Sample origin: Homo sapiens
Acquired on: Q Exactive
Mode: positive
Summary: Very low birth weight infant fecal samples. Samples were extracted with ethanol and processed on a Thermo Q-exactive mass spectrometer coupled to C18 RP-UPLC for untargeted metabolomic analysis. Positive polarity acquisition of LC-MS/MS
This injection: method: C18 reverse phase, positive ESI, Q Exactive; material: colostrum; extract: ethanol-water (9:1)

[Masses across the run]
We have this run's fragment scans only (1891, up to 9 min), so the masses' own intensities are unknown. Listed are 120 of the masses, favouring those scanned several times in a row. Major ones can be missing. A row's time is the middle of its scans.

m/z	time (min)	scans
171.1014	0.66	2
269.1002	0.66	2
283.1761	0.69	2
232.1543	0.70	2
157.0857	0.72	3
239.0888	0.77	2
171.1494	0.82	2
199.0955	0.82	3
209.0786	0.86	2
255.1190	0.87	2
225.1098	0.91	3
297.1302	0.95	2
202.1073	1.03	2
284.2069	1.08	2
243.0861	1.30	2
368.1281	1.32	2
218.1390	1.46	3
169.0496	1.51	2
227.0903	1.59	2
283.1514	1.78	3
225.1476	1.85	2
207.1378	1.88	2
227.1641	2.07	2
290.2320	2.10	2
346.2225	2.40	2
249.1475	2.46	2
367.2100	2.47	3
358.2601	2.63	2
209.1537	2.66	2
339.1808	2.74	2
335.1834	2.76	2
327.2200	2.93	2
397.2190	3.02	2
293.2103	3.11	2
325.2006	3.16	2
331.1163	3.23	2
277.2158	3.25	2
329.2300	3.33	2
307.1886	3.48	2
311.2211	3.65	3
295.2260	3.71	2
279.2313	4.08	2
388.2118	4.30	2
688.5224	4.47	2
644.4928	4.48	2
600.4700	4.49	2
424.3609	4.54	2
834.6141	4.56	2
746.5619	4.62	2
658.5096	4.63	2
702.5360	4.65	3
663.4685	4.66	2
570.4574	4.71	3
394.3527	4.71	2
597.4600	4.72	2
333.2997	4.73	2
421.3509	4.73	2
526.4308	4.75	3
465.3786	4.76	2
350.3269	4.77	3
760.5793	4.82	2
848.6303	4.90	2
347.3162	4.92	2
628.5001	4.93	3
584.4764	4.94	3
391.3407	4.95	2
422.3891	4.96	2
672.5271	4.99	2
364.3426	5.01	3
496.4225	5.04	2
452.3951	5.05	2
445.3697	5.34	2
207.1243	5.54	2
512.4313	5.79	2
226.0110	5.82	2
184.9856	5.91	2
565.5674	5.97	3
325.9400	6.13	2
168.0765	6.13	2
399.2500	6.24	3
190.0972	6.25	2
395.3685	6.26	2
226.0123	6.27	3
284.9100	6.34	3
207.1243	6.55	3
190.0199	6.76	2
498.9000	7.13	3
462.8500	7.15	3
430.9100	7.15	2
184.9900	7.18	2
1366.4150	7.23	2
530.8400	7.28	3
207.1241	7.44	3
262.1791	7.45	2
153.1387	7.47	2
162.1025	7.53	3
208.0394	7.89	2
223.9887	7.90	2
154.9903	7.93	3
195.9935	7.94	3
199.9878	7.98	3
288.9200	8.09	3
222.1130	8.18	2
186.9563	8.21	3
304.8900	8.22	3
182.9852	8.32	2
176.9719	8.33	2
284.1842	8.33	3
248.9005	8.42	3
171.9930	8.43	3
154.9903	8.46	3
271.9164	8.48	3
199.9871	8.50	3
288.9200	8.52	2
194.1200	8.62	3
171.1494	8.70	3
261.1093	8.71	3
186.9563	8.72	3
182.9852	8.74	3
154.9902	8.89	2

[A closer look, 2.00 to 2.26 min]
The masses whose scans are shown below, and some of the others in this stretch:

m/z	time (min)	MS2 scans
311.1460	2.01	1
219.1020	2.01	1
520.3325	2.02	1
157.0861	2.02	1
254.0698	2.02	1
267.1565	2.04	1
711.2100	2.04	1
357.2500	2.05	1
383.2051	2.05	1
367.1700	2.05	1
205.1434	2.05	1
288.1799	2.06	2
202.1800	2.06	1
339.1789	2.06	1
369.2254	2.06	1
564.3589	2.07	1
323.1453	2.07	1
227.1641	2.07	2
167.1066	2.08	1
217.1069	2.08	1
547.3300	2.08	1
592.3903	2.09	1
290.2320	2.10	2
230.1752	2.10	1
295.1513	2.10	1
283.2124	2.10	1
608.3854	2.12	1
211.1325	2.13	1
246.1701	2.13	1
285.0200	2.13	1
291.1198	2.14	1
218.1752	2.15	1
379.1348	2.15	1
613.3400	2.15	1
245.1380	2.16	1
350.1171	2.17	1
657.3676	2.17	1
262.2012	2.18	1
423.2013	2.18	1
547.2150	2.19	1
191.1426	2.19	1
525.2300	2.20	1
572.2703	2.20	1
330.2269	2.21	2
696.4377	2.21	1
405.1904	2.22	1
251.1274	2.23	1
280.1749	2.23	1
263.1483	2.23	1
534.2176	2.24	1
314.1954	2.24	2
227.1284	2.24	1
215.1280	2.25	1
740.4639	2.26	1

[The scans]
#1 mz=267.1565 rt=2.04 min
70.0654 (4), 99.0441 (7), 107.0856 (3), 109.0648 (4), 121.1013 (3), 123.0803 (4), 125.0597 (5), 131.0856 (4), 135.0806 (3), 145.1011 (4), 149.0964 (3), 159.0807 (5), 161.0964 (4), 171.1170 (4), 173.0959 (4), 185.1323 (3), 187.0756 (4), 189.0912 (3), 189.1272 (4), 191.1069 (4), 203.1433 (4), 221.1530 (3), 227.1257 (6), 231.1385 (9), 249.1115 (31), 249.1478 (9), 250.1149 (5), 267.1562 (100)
Fragments with one fitting formula: 70.0654 C4H8N+. No confident formula. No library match.

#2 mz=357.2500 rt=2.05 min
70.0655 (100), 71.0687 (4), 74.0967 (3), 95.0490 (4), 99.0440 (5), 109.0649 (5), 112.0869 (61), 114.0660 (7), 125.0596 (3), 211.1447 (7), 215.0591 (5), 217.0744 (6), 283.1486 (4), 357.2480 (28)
Fragments with one fitting formula: 114.0660 C4H8N3O+, 112.0869 C5H10N3+, 109.0649 C7H9O+, 70.0655 C4H8N+. Possible markers: 70.0655 (proline immonium). Ranked ion formulas (unconfirmed): C17H33N4O4+, score 0.27. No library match.

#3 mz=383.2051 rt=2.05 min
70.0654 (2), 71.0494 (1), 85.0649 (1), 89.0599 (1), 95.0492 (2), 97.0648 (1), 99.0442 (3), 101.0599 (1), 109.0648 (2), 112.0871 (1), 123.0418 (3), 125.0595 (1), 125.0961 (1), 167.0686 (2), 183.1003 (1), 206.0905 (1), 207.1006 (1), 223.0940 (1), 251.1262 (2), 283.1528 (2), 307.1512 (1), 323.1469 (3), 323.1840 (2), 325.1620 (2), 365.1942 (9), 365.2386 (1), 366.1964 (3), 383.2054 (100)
Mass differences fit H2O to 365.1942, C2H4O2 to 323.1840. Fragments with one fitting formula: 101.0599 C5H9O2+, 99.0442 C5H7O2+, 89.0599 C4H9O2+, 85.0649 C5H9O+, 71.0494 C4H7O+, 70.0654 C4H8N+. Possible markers: 70.0654 (proline immonium). No confident formula. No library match.

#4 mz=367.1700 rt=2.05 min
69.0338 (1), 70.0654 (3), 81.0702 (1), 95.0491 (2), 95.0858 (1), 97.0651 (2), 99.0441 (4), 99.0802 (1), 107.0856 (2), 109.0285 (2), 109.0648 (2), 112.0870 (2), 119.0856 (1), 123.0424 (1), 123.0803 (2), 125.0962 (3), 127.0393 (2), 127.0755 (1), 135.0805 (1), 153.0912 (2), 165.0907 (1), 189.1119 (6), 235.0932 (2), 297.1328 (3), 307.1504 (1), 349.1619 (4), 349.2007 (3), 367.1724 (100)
Mass differences fit C2H4O2 to 307.1504. Ranked ion formulas (unconfirmed): C14H27N2O9+, score 0.64. Top candidate: [M+H]+ of C14H26N2O9. Under C14H27N2O9+: assigned product ions: 349.1619 C14H25N2O8+, 307.1504 C12H23N2O7+, 235.0932 C8H15N2O6+, 189.1119 C9H17O4+, 165.0907 C10H13O2+, 153.0912 C9H13O2+, 135.0805 C9H11O+, 127.0755 C7H11O2+, 127.0393 C6H7O3+, 125.0962 C8H13O+, 123.0803 C8H11O+, 119.0856 C9H11+, 109.0648 C7H9O+, 109.0285 C6H5O2+, 107.0856 C8H11+, 99.0802 C6H11O+, 99.0441 C5H7O2+, 97.0651 C6H9O+, 95.0858 C7H11+, 95.0491 C6H7O+, 81.0702 C6H9+, 70.0654 C4H8N+, 69.0338 C4H5O+. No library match.

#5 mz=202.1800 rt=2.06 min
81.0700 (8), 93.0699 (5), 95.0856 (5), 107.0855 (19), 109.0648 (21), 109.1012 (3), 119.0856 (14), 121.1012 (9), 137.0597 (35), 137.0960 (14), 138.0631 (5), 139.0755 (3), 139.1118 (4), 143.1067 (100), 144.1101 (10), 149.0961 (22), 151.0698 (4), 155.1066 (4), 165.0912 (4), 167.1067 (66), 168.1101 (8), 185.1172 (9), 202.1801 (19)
Tentatively Hexanoylcholine, CCCCCC(=O)OCC[N+](C)(C)C (C11H24NO2, [M]+).

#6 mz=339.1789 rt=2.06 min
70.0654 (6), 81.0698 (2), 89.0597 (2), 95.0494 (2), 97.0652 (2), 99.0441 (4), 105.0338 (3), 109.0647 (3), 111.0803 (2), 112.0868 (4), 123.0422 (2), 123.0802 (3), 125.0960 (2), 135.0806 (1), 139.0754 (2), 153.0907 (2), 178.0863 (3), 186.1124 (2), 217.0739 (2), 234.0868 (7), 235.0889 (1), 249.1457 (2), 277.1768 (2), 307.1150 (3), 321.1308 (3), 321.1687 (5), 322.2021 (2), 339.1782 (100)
Mass differences fit H2O to 321.1687. Fragments with one fitting formula: 135.0806 C9H11O+, 112.0868 C5H10N3+, 97.0652 C6H9O+, 95.0494 C6H7O+, 89.0597 C4H9O2+, 81.0698 C6H9+, 70.0654 C4H8N+. Possible markers: 89.0597 (polyethylene glycol unit), 70.0654 (proline immonium). Ranked ion formulas (unconfirmed): C14H23N6O4+, score 0.26; C12H28N4O5P+, score 0.09. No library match.

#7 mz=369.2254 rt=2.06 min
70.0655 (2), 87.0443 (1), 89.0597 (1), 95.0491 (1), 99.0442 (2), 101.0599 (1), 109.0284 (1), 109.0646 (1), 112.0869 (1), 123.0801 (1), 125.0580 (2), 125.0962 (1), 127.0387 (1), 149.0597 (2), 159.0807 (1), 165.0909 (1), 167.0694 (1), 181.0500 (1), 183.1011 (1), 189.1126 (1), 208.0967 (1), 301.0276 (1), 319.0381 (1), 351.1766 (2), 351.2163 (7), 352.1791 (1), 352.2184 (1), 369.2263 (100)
Mass differences fit H2O to 351.2163. Fragments with one fitting formula: 112.0869 C5H10N3+, 101.0599 C5H9O2+, 99.0442 C5H7O2+, 89.0597 C4H9O2+, 87.0443 C4H7O2+, 70.0655 C4H8N+. Possible markers: 89.0597 (polyethylene glycol unit), 70.0655 (proline immonium). No confident formula. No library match.

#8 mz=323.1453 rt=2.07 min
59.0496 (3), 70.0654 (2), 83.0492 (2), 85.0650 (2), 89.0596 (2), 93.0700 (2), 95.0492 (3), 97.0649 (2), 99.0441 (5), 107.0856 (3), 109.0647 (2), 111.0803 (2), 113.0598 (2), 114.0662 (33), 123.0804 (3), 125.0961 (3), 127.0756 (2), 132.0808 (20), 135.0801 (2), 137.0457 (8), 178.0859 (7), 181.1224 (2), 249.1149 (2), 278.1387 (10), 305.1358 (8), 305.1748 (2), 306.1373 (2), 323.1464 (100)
Ion formula probably C15H24NaO6+.

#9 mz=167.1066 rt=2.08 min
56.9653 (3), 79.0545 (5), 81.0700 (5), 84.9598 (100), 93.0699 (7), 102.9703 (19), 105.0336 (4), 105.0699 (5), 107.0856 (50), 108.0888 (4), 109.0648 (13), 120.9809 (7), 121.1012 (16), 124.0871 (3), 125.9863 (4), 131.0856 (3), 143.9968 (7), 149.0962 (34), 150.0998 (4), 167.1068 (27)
C10H15O2+; most likely C10H14O2 as [M+H]+. No structure assigned.

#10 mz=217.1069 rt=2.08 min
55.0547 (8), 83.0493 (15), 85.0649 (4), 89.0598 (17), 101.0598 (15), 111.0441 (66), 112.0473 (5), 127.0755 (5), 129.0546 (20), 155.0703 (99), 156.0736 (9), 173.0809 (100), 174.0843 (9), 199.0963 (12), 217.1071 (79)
Tentatively Lactone G (AA-DEG), O=C1CCCCC(=O)OCCOCCO1 (C10H16O5, [M+H]+).
Peak formulas, by exact mass: 217.1071 C10H17O5+ (precursor); 199.0963 C10H15O4+; 173.0809 C8H13O4+; 155.0703 C8H11O3+; 129.0546 C6H9O3+; 127.0755 C7H11O2+; 111.0441 C6H7O2+; 101.0598 C5H9O2+; 89.0598 C4H9O2+; 83.0493 C5H7O+; 55.0547 C4H7+
Structure candidates for C10H16O5 [M+H]+, most likely first: Lactone G (AA-DEG), O=C1CCCCC(=O)OCCOCCO1, p=0.63; something else, p=0.37

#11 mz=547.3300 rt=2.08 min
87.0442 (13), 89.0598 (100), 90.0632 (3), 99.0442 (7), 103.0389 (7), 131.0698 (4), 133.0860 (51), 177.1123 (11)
[M+H]+ of C24H50O13, probably dodecaethylene glycol, OCCOCCOCCOCCOCCOCCOCCOCCOCCOCCOCCOCCO. Likely class: Organooxygen compounds.
Peak formulas, by exact mass: 177.1123 C8H17O4+ (*CCOCCOCCOCCO); 133.0860 C6H13O3+ (*CCOCCOCCO); 131.0698 C6H11O3+; 103.0389 C4H7O3+; 99.0442 C5H7O2+; 89.0598 C4H9O2+ (*CCOCCO); 87.0442 C4H7O2+
Structure candidates for C24H50O13 [M+H]+, most likely first: dodecaethylene glycol, OCCOCCOCCOCCOCCOCCOCCOCCOCCOCCOCCOCCO, p=0.83; something else, p=0.17

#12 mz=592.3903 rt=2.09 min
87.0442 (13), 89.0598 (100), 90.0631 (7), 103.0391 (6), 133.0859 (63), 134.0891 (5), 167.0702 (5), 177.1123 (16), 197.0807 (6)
C26H58NO13+; most likely C26H54O13 as [M+NH4]+. No structure assigned. Likely class: Organooxygen compounds.
Peak formulas, by exact mass: 197.0807 C10H13O4+; 177.1123 C8H17O4+; 167.0702 C9H11O3+; 133.0859 C6H13O3+; 103.0391 C4H7O3+; 89.0598 C4H9O2+; 87.0442 C4H7O2+
Structure candidates for C26H54O13 [M+NH4]+, most likely first: CCOCCOCCOCCOCCOCCOCCOCCOCCOCCOCCOCCOCCO, p=0.43; OCCOCCOCCOCCOCCOCCCCOCCOCCOCCOCCOCCOCCO, p=0.05; something else, p=0.52

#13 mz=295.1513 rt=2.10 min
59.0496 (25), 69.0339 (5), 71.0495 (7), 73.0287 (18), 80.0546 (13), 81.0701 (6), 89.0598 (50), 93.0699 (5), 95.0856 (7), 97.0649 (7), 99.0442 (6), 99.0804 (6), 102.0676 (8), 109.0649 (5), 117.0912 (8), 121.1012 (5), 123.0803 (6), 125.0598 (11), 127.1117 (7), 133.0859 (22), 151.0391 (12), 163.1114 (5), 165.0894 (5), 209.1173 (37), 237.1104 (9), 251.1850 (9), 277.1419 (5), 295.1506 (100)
Ion formula probably C14H24NaO5+. Another ion of the same compound would help confirm this.
Peak formulas, by exact mass: 295.1506 C14H24NaO5+ (precursor); 277.1419 C14H22NaO4+; 237.1104 C11H18NaO4+; 209.1173 C12H17O3+; 165.0894 C8H14NaO2+; 163.1114 C11H15O+; 151.0391 C8H7O3+; 133.0859 C6H13O3+; 127.1117 C8H15O+; 125.0598 C7H9O2+; 123.0803 C8H11O+; 121.1012 C9H13+; 117.0912 C6H13O2+; 109.0649 C7H9O+; 99.0804 C6H11O+; 99.0442 C5H7O2+; 97.0649 C6H9O+; 95.0856 C7H11+; 93.0699 C7H9+; 89.0598 C4H9O2+; 81.0701 C6H9+; 73.0287 C3H5O2+; 71.0495 C4H7O+; 69.0339 C4H5O+; 59.0496 C3H7O+

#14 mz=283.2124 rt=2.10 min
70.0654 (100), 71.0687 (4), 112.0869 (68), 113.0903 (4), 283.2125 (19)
Fragments with one fitting formula: 112.0869 C5H10N3+, 70.0654 C4H8N+. Possible markers: 70.0654 (proline immonium). Ranked ion formulas (unconfirmed): C14H27N4O2+, score 0.42. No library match.

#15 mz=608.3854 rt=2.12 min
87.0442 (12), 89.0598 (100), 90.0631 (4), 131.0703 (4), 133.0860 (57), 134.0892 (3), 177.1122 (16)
Level 3: C26H54O14 | [M+NH4]+ | HO-PEG13-OH or isomer | C(COCCOCCOCCOCCOCCOCCOCCOCCOCCO)OCCOCCOCCO.
Peak formulas, by exact mass: 177.1122 C8H17O4+; 133.0860 C6H13O3+; 89.0598 C4H9O2+; 87.0442 C4H7O2+

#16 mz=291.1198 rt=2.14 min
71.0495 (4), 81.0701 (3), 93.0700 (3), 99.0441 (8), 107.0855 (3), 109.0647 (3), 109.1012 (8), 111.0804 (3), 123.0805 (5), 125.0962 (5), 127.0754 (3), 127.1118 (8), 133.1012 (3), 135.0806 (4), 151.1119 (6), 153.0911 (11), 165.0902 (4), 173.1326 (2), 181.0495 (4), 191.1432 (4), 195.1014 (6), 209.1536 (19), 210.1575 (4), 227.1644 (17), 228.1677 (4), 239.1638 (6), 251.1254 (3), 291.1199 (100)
C14H20NaO5+; most likely C14H20O5 as [M+Na]+. No structure assigned.
Peak formulas, by exact mass: 291.1199 C14H20NaO5+ (precursor); 195.1014 C11H15O3+; 181.0495 C9H9O4+; 173.1326 C13H17+; 165.0902 C10H13O2+; 153.0911 C9H13O2+; 151.1119 C10H15O+; 135.0806 C9H11O+; 133.1012 C10H13+; 127.1118 C8H15O+; 127.0754 C7H11O2+; 125.0962 C8H13O+; 123.0805 C8H11O+; 111.0804 C7H11O+; 109.1012 C8H13+; 109.0647 C7H9O+; 107.0855 C8H11+; 99.0441 C5H7O2+; 93.0700 C7H9+; 81.0701 C6H9+; 71.0495 C4H7O+

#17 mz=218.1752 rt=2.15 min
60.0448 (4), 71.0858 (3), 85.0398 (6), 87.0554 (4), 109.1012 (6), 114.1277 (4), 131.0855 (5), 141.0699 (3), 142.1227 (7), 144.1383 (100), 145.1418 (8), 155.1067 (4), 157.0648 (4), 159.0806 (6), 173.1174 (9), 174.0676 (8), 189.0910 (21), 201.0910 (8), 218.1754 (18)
C11H24NO3+; most likely C11H23NO3 as [M+H]+. No structure assigned.
Peak formulas, by exact mass: 218.1754 C11H24NO3+ (precursor); 173.1174 C9H17O3+; 155.1067 C9H15O2+; 144.1383 C8H18NO+; 142.1227 C8H16NO+; 109.1012 C8H13+

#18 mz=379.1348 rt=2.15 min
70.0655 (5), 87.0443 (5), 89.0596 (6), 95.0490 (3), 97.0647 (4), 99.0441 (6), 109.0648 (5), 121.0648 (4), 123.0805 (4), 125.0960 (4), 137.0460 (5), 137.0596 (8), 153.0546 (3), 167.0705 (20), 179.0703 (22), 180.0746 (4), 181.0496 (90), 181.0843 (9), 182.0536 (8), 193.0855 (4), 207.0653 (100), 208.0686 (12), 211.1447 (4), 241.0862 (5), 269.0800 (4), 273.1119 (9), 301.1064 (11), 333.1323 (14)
Fragments with one fitting formula: 89.0596 C4H9O2+, 87.0443 C4H7O2+. No confident formula. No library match.

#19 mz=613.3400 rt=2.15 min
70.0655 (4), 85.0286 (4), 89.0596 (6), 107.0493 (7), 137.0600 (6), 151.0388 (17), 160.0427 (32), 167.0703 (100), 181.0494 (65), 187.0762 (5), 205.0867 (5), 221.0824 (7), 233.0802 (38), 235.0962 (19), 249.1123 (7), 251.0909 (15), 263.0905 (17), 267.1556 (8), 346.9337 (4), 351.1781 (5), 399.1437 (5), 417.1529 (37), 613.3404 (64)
Comes out with scan 15, and the two masses fit one molecule, C26H54O14, as [M+NH4]+ there and [M+Na]+ here. [M+Na]+ of C26H54O14; a weak lead is HO-PEG13-OH, OCCOCCOCCOCCOCCOCCOCCOCCOCCOCCOCCOCCOCCO or something close to it. Likely class: Organooxygen compounds. Another ion of the same compound would help confirm this.
Peak formulas, by exact mass: 613.3404 C26H54NaO14+ (precursor); 251.0909 C13H15O5+; 249.1123 C14H17O4+; 235.0962 C13H15O4+; 233.0802 C13H13O4+; 205.0867 C12H13O3+; 187.0762 C12H11O2+; 181.0494 C9H9O4+; 167.0703 C9H11O3+; 151.0388 C8H7O3+; 137.0600 C8H9O2+; 107.0493 C7H7O+; 89.0596 C4H9O2+; 85.0286 C4H5O2+

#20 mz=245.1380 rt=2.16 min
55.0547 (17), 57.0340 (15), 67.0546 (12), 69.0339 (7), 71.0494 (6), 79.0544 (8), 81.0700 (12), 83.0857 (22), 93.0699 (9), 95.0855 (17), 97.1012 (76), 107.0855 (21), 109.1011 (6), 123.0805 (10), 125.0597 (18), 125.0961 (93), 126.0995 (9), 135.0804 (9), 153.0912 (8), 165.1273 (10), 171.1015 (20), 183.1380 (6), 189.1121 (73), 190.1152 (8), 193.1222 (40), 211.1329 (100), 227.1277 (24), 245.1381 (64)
Composition C12H21O5+; not identified further.
Peak formulas, by exact mass: 245.1381 C12H21O5+ (precursor); 227.1277 C12H19O4+; 189.1121 C9H17O4+; 183.1380 C11H19O2+; 171.1015 C9H15O3+; 165.1273 C11H17O+; 153.0912 C9H13O2+; 135.0804 C9H11O+; 125.0961 C8H13O+; 125.0597 C7H9O2+; 123.0805 C8H11O+; 109.1011 C8H13+; 107.0855 C8H11+; 97.1012 C7H13+; 95.0855 C7H11+; 93.0699 C7H9+; 83.0857 C6H11+; 81.0700 C6H9+; 79.0544 C6H7+; 71.0494 C4H7O+; 69.0339 C4H5O+; 67.0546 C5H7+; 57.0340 C3H5O+; 55.0547 C4H7+

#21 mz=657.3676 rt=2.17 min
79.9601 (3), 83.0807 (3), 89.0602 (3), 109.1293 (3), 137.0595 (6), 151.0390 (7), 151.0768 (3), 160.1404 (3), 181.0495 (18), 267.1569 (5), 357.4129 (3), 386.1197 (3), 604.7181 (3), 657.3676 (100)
[M+Na]+ of C28H58O15, probably HO-PEG14-OH, OCCOCCOCCOCCOCCOCCOCCOCCOCCOCCOCCOCCOCCOCCO. This scan alone may not settle the call.
Peak formulas, by exact mass: 657.3676 C28H58NaO15+ (precursor); 181.0495 C9H9O4+; 151.0390 C8H7O3+; 137.0595 C8H9O2+; 89.0602 C4H9O2+ (*CCOCCO)
Structure candidates for C28H58O15 [M+Na]+, most likely first: HO-PEG14-OH, OCCOCCOCCOCCOCCOCCOCCOCCOCCOCCOCCOCCOCCOCCO, p=0.72; something else, p=0.28

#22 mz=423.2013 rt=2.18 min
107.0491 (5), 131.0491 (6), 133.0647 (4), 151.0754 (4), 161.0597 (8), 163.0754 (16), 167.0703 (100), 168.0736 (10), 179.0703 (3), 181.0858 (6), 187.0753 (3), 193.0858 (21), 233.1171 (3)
Tentatively 5,5'-Dimethoxysecoisolariciresinol, COc1cc(CC(CO)C(CO)Cc2cc(OC)c(O)c(OC)c2)cc(OC)c1O (C22H30O8, [M+H]+). Likely class: Dibenzylbutane lignans.
Peak formulas, by exact mass: 193.0858 C11H13O3+; 181.0858 C10H13O3+; 167.0703 C9H11O3+; 163.0754 C10H11O2+; 161.0597 C10H9O2+; 131.0491 C9H7O+; 107.0491 C7H7O+
Structure candidates for C22H30O8 [M+H]+, most likely first: 5,5'-Dimethoxysecoisolariciresinol, COc1cc(CC(CO)C(CO)Cc2cc(OC)c(O)c(OC)c2)cc(OC)c1O, p=0.56; COc1cc(CC(O)C(O)CC(O)CCc2cc(OC)c(O)c(OC)c2)ccc1O, p=0.04; something else, p=0.40

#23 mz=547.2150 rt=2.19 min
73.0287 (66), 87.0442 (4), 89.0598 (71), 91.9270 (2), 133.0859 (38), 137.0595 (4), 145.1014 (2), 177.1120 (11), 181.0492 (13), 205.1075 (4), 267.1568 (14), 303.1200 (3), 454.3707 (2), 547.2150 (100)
C26H36NaO11+; most likely C26H36O11 as [M+Na]+. No structure assigned. This scan alone may not settle the call.
Peak formulas, by exact mass: 547.2150 C26H36NaO11+ (precursor); 303.1200 C15H20NaO5+; 267.1568 C13H24NaO4+; 205.1075 C9H17O5+; 181.0492 C9H9O4+; 177.1120 C8H17O4+; 137.0595 C8H9O2+; 133.0859 C6H13O3+; 89.0598 C4H9O2+; 87.0442 C4H7O2+; 73.0287 C3H5O2+

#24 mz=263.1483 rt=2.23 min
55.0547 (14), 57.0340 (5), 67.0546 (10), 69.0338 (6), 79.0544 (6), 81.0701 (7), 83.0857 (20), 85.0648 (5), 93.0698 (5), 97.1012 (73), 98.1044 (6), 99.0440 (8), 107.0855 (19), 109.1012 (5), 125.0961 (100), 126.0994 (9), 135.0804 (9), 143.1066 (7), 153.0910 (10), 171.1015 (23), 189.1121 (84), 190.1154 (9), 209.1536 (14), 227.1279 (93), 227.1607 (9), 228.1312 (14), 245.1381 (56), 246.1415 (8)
Level 3: C12H22O6 | [M+H]+ | MG 9:1;O2 or isomer. Compound class: monoacylglycerol.
Peak formulas, by exact mass: 245.1381 C12H21O5+; 227.1279 C12H19O4+; 189.1121 C9H17O4+; 171.1015 C9H15O3+; 153.0910 C9H13O2+; 143.1066 C8H15O2+; 135.0804 C9H11O+; 125.0961 C8H13O+; 109.1012 C8H13+; 107.0855 C8H11+; 97.1012 C7H13+; 93.0698 C7H9+; 83.0857 C6H11+; 81.0701 C6H9+; 79.0544 C6H7+; 69.0338 C4H5O+; 67.0546 C5H7+; 57.0340 C3H5O+; 55.0547 C4H7+

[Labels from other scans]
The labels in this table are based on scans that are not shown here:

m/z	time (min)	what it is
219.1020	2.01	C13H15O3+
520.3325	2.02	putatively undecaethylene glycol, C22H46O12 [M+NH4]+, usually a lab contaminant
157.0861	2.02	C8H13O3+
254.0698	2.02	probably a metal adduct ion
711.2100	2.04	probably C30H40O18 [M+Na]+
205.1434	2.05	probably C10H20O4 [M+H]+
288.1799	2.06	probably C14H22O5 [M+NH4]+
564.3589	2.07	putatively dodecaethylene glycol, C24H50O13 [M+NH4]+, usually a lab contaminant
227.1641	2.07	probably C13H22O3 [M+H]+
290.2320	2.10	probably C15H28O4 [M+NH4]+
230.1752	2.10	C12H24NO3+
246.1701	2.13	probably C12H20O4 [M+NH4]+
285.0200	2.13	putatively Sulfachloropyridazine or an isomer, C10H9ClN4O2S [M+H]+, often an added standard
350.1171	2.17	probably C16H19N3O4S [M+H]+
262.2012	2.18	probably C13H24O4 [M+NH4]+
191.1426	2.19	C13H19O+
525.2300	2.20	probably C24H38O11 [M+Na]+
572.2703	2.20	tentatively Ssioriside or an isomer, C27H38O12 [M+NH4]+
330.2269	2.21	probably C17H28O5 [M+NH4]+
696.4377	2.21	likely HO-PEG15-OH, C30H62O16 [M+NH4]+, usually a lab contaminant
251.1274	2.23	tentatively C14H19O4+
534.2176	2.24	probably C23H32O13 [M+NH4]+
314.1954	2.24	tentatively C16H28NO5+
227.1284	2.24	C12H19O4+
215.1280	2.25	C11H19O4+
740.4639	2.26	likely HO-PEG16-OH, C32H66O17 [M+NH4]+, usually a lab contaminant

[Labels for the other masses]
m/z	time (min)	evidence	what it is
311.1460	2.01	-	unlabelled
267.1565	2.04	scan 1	unlabelled
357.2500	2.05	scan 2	unlabelled
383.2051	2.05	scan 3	unlabelled
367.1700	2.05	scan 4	unlabelled
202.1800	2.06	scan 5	tentatively Hexanoylcholine, C11H24NO2 [M]+
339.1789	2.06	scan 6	unlabelled
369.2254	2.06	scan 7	unlabelled
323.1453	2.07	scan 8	tentatively C15H24NaO6+
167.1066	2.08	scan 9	probably C10H14O2 [M+H]+
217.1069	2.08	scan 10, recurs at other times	tentatively Lactone G (AA-DEG), C10H16O5 [M+H]+, usually a lab contaminant (perhaps background, or a peak's tail)
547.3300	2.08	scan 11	likely dodecaethylene glycol, C24H50O13 [M+H]+, usually a lab contaminant
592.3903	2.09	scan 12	probably C26H54O13 [M+NH4]+
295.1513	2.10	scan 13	tentatively C14H24NaO5+
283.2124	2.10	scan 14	unlabelled
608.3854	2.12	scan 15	tentatively HO-PEG13-OH or an isomer, C26H54O14 [M+NH4]+, usually a lab contaminant
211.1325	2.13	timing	probably [M+H-H2O]+ of the molecule that gives 246.1701 (C12H20O4)
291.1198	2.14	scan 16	probably C14H20O5 [M+Na]+
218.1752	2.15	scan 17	probably C11H23NO3 [M+H]+
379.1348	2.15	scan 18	unlabelled
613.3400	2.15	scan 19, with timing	probably [M+Na]+ of the molecule that gives 608.3854 (tentatively HO-PEG13-OH or an isomer), usually a lab contaminant
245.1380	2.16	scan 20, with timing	probably [M+H-H2O]+ of the molecule that gives 263.1483 (tentatively MG 9:1;O2 or an isomer)
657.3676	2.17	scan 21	likely HO-PEG14-OH, C28H58O15 [M+Na]+, usually a lab contaminant
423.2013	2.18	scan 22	tentatively 5,5'-Dimethoxysecoisolariciresinol, C22H30O8 [M+H]+
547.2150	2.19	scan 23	probably C26H36O11 [M+Na]+
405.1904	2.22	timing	probably [M+H-H2O]+ of the molecule that gives 423.2013 (tentatively 5,5'-Dimethoxysecoisolariciresinol)
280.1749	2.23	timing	probably [M+NH4]+ of the molecule that gives 263.1483 (tentatively MG 9:1;O2 or an isomer)
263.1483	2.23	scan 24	tentatively MG 9:1;O2 or an isomer, C12H22O6 [M+H]+

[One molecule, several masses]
- At 2.12 min, 2 masses probably come from one molecule, tentatively HO-PEG13-OH or an isomer (C26H54O14), usually a lab contaminant: 608.3854 [M+NH4]+ and 613.3400 [M+Na]+.
- At 2.13 min, 2 masses probably come from one molecule, C12H20O4: 246.1701 [M+NH4]+ and 211.1325 [M+H-H2O]+.
- At 2.18 min, 2 masses probably come from one molecule, tentatively 5,5'-Dimethoxysecoisolariciresinol (C22H30O8): 423.2013 [M+H]+ and 405.1904 [M+H-H2O]+.
- At 2.23 min, 3 masses probably come from one molecule, tentatively MG 9:1;O2 or an isomer (C12H22O6): 263.1483 [M+H]+, 280.1749 [M+NH4]+ and 245.1380 [M+H-H2O]+.